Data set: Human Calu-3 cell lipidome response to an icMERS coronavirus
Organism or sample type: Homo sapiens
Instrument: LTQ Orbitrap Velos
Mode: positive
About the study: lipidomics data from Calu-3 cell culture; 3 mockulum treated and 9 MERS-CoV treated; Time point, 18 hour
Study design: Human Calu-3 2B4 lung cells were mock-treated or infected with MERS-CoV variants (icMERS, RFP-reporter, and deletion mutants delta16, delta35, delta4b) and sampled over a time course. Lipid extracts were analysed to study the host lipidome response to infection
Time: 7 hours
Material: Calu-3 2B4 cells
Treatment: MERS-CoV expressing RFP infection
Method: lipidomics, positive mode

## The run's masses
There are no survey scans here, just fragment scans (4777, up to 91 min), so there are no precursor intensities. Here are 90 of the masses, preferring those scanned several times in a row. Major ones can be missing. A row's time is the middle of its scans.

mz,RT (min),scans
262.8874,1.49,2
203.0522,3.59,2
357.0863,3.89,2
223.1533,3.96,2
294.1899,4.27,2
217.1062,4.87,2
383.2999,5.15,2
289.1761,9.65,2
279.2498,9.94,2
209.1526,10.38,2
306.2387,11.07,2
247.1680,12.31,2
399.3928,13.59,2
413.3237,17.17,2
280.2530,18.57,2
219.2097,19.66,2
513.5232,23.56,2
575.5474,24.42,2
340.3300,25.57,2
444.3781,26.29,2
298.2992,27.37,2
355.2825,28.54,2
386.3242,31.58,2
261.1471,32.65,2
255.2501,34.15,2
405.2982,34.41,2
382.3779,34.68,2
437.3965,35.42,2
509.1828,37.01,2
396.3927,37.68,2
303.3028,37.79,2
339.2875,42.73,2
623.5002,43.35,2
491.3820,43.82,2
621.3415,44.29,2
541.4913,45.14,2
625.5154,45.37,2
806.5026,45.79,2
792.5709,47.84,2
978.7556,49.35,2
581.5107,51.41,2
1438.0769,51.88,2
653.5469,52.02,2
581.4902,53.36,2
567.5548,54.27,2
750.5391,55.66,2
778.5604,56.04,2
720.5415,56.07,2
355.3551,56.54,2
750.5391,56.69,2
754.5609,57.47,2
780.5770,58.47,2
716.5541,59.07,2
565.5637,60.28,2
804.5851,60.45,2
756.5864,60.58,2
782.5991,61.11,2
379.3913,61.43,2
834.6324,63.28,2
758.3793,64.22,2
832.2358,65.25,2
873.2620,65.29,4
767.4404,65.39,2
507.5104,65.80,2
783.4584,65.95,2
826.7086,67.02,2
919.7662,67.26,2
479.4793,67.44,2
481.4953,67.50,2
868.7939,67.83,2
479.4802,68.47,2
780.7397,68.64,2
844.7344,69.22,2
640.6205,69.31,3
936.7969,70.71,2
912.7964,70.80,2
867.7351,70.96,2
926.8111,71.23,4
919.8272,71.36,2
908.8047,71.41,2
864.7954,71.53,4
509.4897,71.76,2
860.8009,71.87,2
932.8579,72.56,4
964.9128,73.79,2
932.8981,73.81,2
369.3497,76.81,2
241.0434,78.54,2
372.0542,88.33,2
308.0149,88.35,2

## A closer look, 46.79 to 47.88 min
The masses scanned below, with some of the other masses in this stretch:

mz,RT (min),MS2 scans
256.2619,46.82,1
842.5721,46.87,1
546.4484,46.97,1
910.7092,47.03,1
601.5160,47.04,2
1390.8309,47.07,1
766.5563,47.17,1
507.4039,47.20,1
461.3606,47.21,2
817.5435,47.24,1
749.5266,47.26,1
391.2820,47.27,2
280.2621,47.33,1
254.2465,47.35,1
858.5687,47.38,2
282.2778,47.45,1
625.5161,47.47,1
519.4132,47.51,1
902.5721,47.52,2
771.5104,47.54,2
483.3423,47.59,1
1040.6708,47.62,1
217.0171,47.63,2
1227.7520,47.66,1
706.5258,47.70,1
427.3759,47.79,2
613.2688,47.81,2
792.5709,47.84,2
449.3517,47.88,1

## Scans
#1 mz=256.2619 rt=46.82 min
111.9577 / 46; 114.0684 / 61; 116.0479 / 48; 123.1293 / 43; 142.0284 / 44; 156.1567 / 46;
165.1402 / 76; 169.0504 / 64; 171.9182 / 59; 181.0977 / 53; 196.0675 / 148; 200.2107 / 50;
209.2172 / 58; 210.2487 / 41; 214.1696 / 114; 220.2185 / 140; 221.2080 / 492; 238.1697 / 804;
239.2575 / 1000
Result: Tentative composition C16H34NO+. This scan alone may not settle the call. Much of the strong signal is not assigned to this ion.

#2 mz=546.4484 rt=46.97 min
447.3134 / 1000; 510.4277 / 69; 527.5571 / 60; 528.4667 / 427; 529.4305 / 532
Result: Tentative composition C34H60NO4+. This scan alone may not settle the call. Much of the strong signal is not assigned to this ion.

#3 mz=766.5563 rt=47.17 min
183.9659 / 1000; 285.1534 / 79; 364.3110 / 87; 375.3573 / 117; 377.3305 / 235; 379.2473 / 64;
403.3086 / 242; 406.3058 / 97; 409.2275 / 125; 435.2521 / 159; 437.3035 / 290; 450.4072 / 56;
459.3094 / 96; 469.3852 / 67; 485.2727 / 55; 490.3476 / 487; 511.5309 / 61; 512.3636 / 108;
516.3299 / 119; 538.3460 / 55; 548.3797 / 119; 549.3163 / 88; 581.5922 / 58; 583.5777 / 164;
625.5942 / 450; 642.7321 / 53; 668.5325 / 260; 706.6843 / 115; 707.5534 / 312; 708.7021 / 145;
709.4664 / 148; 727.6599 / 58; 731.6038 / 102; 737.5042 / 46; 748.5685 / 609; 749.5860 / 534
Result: Tentative composition C40H81NO10P+.

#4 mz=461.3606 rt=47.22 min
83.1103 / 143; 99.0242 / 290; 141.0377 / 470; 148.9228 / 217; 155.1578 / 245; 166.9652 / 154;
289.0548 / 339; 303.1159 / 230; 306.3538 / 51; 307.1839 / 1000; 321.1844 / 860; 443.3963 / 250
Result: The ion is C29H49O4+. This scan alone may not settle the call. Much of the strong signal is not assigned to this ion.

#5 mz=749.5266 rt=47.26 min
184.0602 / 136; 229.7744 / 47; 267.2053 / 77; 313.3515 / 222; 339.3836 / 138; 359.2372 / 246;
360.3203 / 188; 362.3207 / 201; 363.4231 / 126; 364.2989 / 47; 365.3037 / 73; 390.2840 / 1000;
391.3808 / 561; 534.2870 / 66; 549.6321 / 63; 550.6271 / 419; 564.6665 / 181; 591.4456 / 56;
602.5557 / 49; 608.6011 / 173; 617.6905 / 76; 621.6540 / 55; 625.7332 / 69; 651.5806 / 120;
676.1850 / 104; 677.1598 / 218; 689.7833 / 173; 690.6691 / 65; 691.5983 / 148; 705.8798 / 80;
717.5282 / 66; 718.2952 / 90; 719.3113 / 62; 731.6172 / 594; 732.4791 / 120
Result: Tentative composition C40H78O10P+. This scan alone may not settle the call. Much of the strong signal is not assigned to this ion.

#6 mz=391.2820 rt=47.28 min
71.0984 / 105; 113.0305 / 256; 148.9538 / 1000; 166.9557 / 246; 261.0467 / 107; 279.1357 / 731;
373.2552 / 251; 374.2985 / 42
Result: Tentative composition C24H39O4+. This scan alone may not settle the call. Much of the strong signal is not assigned to this ion.

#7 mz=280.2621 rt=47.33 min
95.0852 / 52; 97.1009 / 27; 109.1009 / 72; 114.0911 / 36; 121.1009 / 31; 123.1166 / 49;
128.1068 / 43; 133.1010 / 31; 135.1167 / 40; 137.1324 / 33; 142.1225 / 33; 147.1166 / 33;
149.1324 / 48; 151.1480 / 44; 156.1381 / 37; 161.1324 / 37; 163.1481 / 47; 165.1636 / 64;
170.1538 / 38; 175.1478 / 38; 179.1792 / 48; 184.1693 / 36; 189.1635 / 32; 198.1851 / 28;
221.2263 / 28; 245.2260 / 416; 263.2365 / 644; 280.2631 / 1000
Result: The ion is C18H34NO+. Confidence 1.00. Likely class: Fatty Acyls.
Fragment ions: m/z 95.0852 C7H11+; m/z 97.1009 C7H13+; m/z 109.1009 C8H13+; m/z 114.0911 C6H12NO+; m/z 121.1009 C9H13+; m/z 123.1166 C9H15+; m/z 128.1068 C7H14NO+; m/z 133.1010 C10H13+; m/z 135.1167 C10H15+; m/z 137.1324 C10H17+; m/z 142.1225 C8H16NO+; m/z 147.1166 C11H15+; m/z 149.1324 C11H17+; m/z 151.1480 C11H19+; m/z 156.1381 C9H18NO+; m/z 163.1481 C12H19+; m/z 165.1636 C12H21+; m/z 170.1538 C10H20NO+; m/z 179.1792 C13H23+; m/z 184.1693 C11H22NO+; m/z 198.1851 C12H24NO+; m/z 221.2263 C16H29+; m/z 245.2260 C18H29+; m/z 263.2365 C18H31O+; m/z 280.2631 precursor

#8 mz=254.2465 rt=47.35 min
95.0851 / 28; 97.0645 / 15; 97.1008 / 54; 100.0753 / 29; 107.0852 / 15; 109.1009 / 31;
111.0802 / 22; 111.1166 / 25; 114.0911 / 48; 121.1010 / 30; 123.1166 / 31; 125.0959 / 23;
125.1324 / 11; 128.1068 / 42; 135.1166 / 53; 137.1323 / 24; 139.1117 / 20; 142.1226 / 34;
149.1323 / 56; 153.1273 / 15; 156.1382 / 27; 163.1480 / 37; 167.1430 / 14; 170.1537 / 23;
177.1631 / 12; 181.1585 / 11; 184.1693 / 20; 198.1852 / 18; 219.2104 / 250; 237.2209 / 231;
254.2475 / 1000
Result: Likely formula C16H31NO ([M+H]+, ion C16H32NO+). Confidence 0.91. Likely class: Fatty Acyls.
Fragment ions: m/z 95.0851 C7H11+; m/z 97.0645 C6H9O+; m/z 97.1008 C7H13+; m/z 100.0753 C5H10NO+; m/z 107.0852 C8H11+; m/z 109.1009 C8H13+; m/z 111.0802 C7H11O+; m/z 111.1166 C8H15+; m/z 114.0911 C6H12NO+; m/z 121.1010 C9H13+; m/z 123.1166 C9H15+; m/z 125.0959 C8H13O+; m/z 125.1324 C9H17+; m/z 128.1068 C7H14NO+; m/z 135.1166 C10H15+; m/z 137.1323 C10H17+; m/z 139.1117 C9H15O+; m/z 142.1226 C8H16NO+; m/z 153.1273 C10H17O+; m/z 156.1382 C9H18NO+; m/z 167.1430 C11H19O+; m/z 170.1537 C10H20NO+; m/z 177.1631 C13H21+; m/z 181.1585 C12H21O+; m/z 184.1693 C11H22NO+; m/z 198.1852 C12H24NO+; m/z 219.2104 C16H27+; m/z 237.2209 C16H29O+; m/z 254.2475 precursor

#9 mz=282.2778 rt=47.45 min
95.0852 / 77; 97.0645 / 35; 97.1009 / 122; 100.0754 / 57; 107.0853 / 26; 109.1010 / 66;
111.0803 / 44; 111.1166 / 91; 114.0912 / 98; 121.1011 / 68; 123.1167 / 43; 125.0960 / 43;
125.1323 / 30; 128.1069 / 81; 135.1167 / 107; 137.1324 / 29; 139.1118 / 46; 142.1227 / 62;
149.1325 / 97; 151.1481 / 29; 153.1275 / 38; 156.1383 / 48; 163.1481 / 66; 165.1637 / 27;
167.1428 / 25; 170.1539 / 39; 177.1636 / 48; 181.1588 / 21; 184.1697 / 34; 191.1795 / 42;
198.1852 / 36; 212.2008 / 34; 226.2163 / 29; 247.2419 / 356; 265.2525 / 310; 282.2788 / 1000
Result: Tentatively the lipid FA 18:1 amide (C18H35NO, [M+H]+). Confidence 0.61.
Fragment ions: m/z 95.0852 C7H11+; m/z 97.0645 C6H9O+; m/z 97.1009 C7H13+; m/z 100.0754 C5H10NO+; m/z 107.0853 C8H11+; m/z 109.1010 C8H13+; m/z 111.0803 C7H11O+; m/z 111.1166 C8H15+; m/z 114.0912 C6H12NO+; m/z 121.1011 C9H13+; m/z 123.1167 C9H15+; m/z 125.0960 C8H13O+; m/z 125.1323 C9H17+; m/z 128.1069 C7H14NO+; m/z 135.1167 C10H15+; m/z 137.1324 C10H17+; m/z 139.1118 C9H15O+; m/z 142.1227 C8H16NO+; m/z 149.1325 C11H17+; m/z 151.1481 C11H19+; m/z 153.1275 C10H17O+; m/z 156.1383 C9H18NO+; m/z 165.1637 C12H21+; m/z 167.1428 C11H19O+; m/z 170.1539 C10H20NO+; m/z 181.1588 C12H21O+; m/z 184.1697 C11H22NO+; m/z 198.1852 C12H24NO+; m/z 212.2008 C13H26NO+; m/z 226.2163 C14H28NO+; m/z 247.2419 C18H31+; m/z 265.2525 C18H33O+; m/z 282.2788 precursor

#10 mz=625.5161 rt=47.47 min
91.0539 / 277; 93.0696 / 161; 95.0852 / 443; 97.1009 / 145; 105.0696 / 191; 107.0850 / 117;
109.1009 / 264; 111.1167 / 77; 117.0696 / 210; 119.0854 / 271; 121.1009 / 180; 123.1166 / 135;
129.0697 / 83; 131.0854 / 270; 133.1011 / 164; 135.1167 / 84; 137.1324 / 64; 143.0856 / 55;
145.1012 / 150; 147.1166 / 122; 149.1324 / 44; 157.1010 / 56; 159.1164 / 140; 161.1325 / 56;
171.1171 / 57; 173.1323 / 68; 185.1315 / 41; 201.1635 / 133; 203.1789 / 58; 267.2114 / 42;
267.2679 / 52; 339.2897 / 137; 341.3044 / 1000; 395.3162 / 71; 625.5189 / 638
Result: Tentative composition C41H69O4+.
Fragment ions: m/z 91.0539 C7H7+; m/z 93.0696 C7H9+; m/z 95.0852 C7H11+; m/z 97.1009 C7H13+; m/z 105.0696 C8H9+; m/z 107.0850 C8H11+; m/z 109.1009 C8H13+; m/z 111.1167 C8H15+; m/z 117.0696 C9H9+; m/z 119.0854 C9H11+; m/z 121.1009 C9H13+; m/z 123.1166 C9H15+; m/z 129.0697 C10H9+; m/z 131.0854 C10H11+; m/z 133.1011 C10H13+; m/z 135.1167 C10H15+; m/z 137.1324 C10H17+; m/z 143.0856 C11H11+; m/z 145.1012 C11H13+; m/z 147.1166 C11H15+; m/z 149.1324 C11H17+; m/z 157.1010 C12H13+; m/z 159.1164 C12H15+; m/z 161.1325 C12H17+; m/z 171.1171 C13H15+; m/z 173.1323 C13H17+; m/z 185.1315 C14H17+; m/z 201.1635 C15H21+; m/z 203.1789 C15H23+; m/z 267.2114 C20H27+; m/z 267.2679 C18H35O+; m/z 339.2897 C21H39O3+; m/z 341.3044 C21H41O3+; m/z 395.3162 C24H43O4+; m/z 625.5189 precursor

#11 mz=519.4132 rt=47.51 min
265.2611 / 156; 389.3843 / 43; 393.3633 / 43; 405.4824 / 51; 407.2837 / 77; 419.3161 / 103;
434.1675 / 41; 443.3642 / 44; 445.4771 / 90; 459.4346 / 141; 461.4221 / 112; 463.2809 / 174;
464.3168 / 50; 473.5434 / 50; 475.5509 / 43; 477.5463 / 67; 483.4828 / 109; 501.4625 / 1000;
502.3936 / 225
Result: Tentative composition C31H55N2O4+. This scan alone may not settle the call.

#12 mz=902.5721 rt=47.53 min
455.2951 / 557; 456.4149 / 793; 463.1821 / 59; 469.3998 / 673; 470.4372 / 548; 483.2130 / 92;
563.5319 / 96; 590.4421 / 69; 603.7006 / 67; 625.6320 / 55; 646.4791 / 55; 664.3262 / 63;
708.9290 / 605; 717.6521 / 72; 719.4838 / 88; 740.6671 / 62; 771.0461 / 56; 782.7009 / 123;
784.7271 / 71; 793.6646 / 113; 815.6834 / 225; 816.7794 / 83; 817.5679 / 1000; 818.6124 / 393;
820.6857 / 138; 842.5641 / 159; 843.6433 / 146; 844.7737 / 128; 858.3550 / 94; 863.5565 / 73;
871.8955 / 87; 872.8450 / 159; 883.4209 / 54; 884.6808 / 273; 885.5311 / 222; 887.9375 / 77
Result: Tentative composition C47H85NO13P+. This scan alone may not settle the call.

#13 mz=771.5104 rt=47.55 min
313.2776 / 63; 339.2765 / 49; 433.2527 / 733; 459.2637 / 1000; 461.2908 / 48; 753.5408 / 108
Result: Tentative composition C40H77NaO10P+. This scan alone may not settle the call. Much of the strong signal is not assigned to this ion.

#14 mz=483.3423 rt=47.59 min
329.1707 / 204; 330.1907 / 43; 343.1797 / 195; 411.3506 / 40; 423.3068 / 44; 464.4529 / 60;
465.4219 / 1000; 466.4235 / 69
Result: The ion is C29H48NaO4+. This scan alone may not settle the call.

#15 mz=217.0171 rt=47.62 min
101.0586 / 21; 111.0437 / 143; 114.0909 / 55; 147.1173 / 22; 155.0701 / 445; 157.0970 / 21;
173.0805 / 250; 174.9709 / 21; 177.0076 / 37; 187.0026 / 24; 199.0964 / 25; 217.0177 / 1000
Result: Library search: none. No confident formula. By mass alone: 111.0437 C6H7O2+.

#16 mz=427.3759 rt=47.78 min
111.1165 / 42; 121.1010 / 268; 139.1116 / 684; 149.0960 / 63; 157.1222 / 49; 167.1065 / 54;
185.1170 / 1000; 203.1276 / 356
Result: Likely formula C26H50O4 ([M+H]+, ion C26H51O4+). Confidence 1.00. Likely class: Fatty Acyls.
Fragment ions: m/z 111.1165 C8H15+; m/z 121.1010 C9H13+; m/z 139.1116 C9H15O+; m/z 149.0960 C10H13O+; m/z 157.1222 C9H17O2+; m/z 167.1065 C10H15O2+; m/z 185.1170 C10H17O3+; m/z 203.1276 C10H19O4+
Candidates for C26H50O4 [M+H]+, with the chance of each: bis (2ethylhexyl) sebacate, CCCCC(CC)COC(=O)CCCCCCCCC(=O)OCC(CC)CCCC, p=22%; Dioctyl sebacate, CCCCCCCCOC(=O)CCCCCCCCC(=O)OCCCCCCCC, p=9%; not listed, p=69%

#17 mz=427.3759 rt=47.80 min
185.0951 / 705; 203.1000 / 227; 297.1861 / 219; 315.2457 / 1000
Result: Likely formula C26H50O4 ([M+H]+, ion C26H51O4+). Much of the strong signal is not assigned to this ion.

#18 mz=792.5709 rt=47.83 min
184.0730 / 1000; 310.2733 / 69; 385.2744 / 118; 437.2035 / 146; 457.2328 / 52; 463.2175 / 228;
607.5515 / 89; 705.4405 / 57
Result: Likely formula C42H82NO10P ([M+H]+, ion C42H83NO10P+). Confidence 0.98. Likely class: Glycerophospholipids.
Fragment ions: m/z 184.0730 C5H15NO4P+; m/z 310.2733 C19H36NO2+; m/z 385.2744 C25H37O3+

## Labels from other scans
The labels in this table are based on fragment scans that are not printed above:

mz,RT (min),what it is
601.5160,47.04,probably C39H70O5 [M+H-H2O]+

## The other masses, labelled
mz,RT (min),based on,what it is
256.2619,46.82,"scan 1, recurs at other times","tentatively C16H34NO+ (the spectrum may be mixed) (perhaps background, or a peak's tail)"
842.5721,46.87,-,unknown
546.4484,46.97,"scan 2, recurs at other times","tentatively C34H60NO4+ (the spectrum may be mixed) (perhaps background, or a peak's tail)"
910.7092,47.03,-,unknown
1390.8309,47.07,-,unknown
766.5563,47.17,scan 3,tentatively C40H81NO10P+
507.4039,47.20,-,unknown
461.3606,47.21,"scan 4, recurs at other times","probably C29H49O4+ (the spectrum may be mixed) (perhaps background, or a peak's tail)"
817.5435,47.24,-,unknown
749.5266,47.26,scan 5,tentatively C40H78O10P+ (the spectrum may be mixed)
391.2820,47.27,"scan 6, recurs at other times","tentatively C24H39O4+ (the spectrum may be mixed) (perhaps background, or a peak's tail)"
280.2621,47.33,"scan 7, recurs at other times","C18H34NO+ (perhaps background, or a peak's tail)"
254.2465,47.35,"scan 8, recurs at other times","probably C16H31NO [M+H]+ (perhaps background, or a peak's tail)"
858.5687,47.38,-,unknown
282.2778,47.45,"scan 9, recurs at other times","tentatively FA 18:1 amide, C18H35NO [M+H]+, usually a lab contaminant (perhaps background, or a peak's tail)"
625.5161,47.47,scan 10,tentatively C41H69O4+
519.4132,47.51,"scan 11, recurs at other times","tentatively C31H55N2O4+ (perhaps background, or a peak's tail)"
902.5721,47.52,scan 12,tentatively C47H85NO13P+
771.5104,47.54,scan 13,tentatively C40H77NaO10P+ (the spectrum may be mixed)
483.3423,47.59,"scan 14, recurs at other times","probably C29H48NaO4+ (perhaps background, or a peak's tail)"
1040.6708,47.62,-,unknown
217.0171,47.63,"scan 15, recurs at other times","unknown (perhaps background, or a peak's tail)"
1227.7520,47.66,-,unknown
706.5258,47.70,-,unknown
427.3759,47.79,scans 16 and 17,probably C26H50O4 [M+H]+
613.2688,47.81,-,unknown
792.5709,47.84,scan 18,probably C42H82NO10P [M+H]+
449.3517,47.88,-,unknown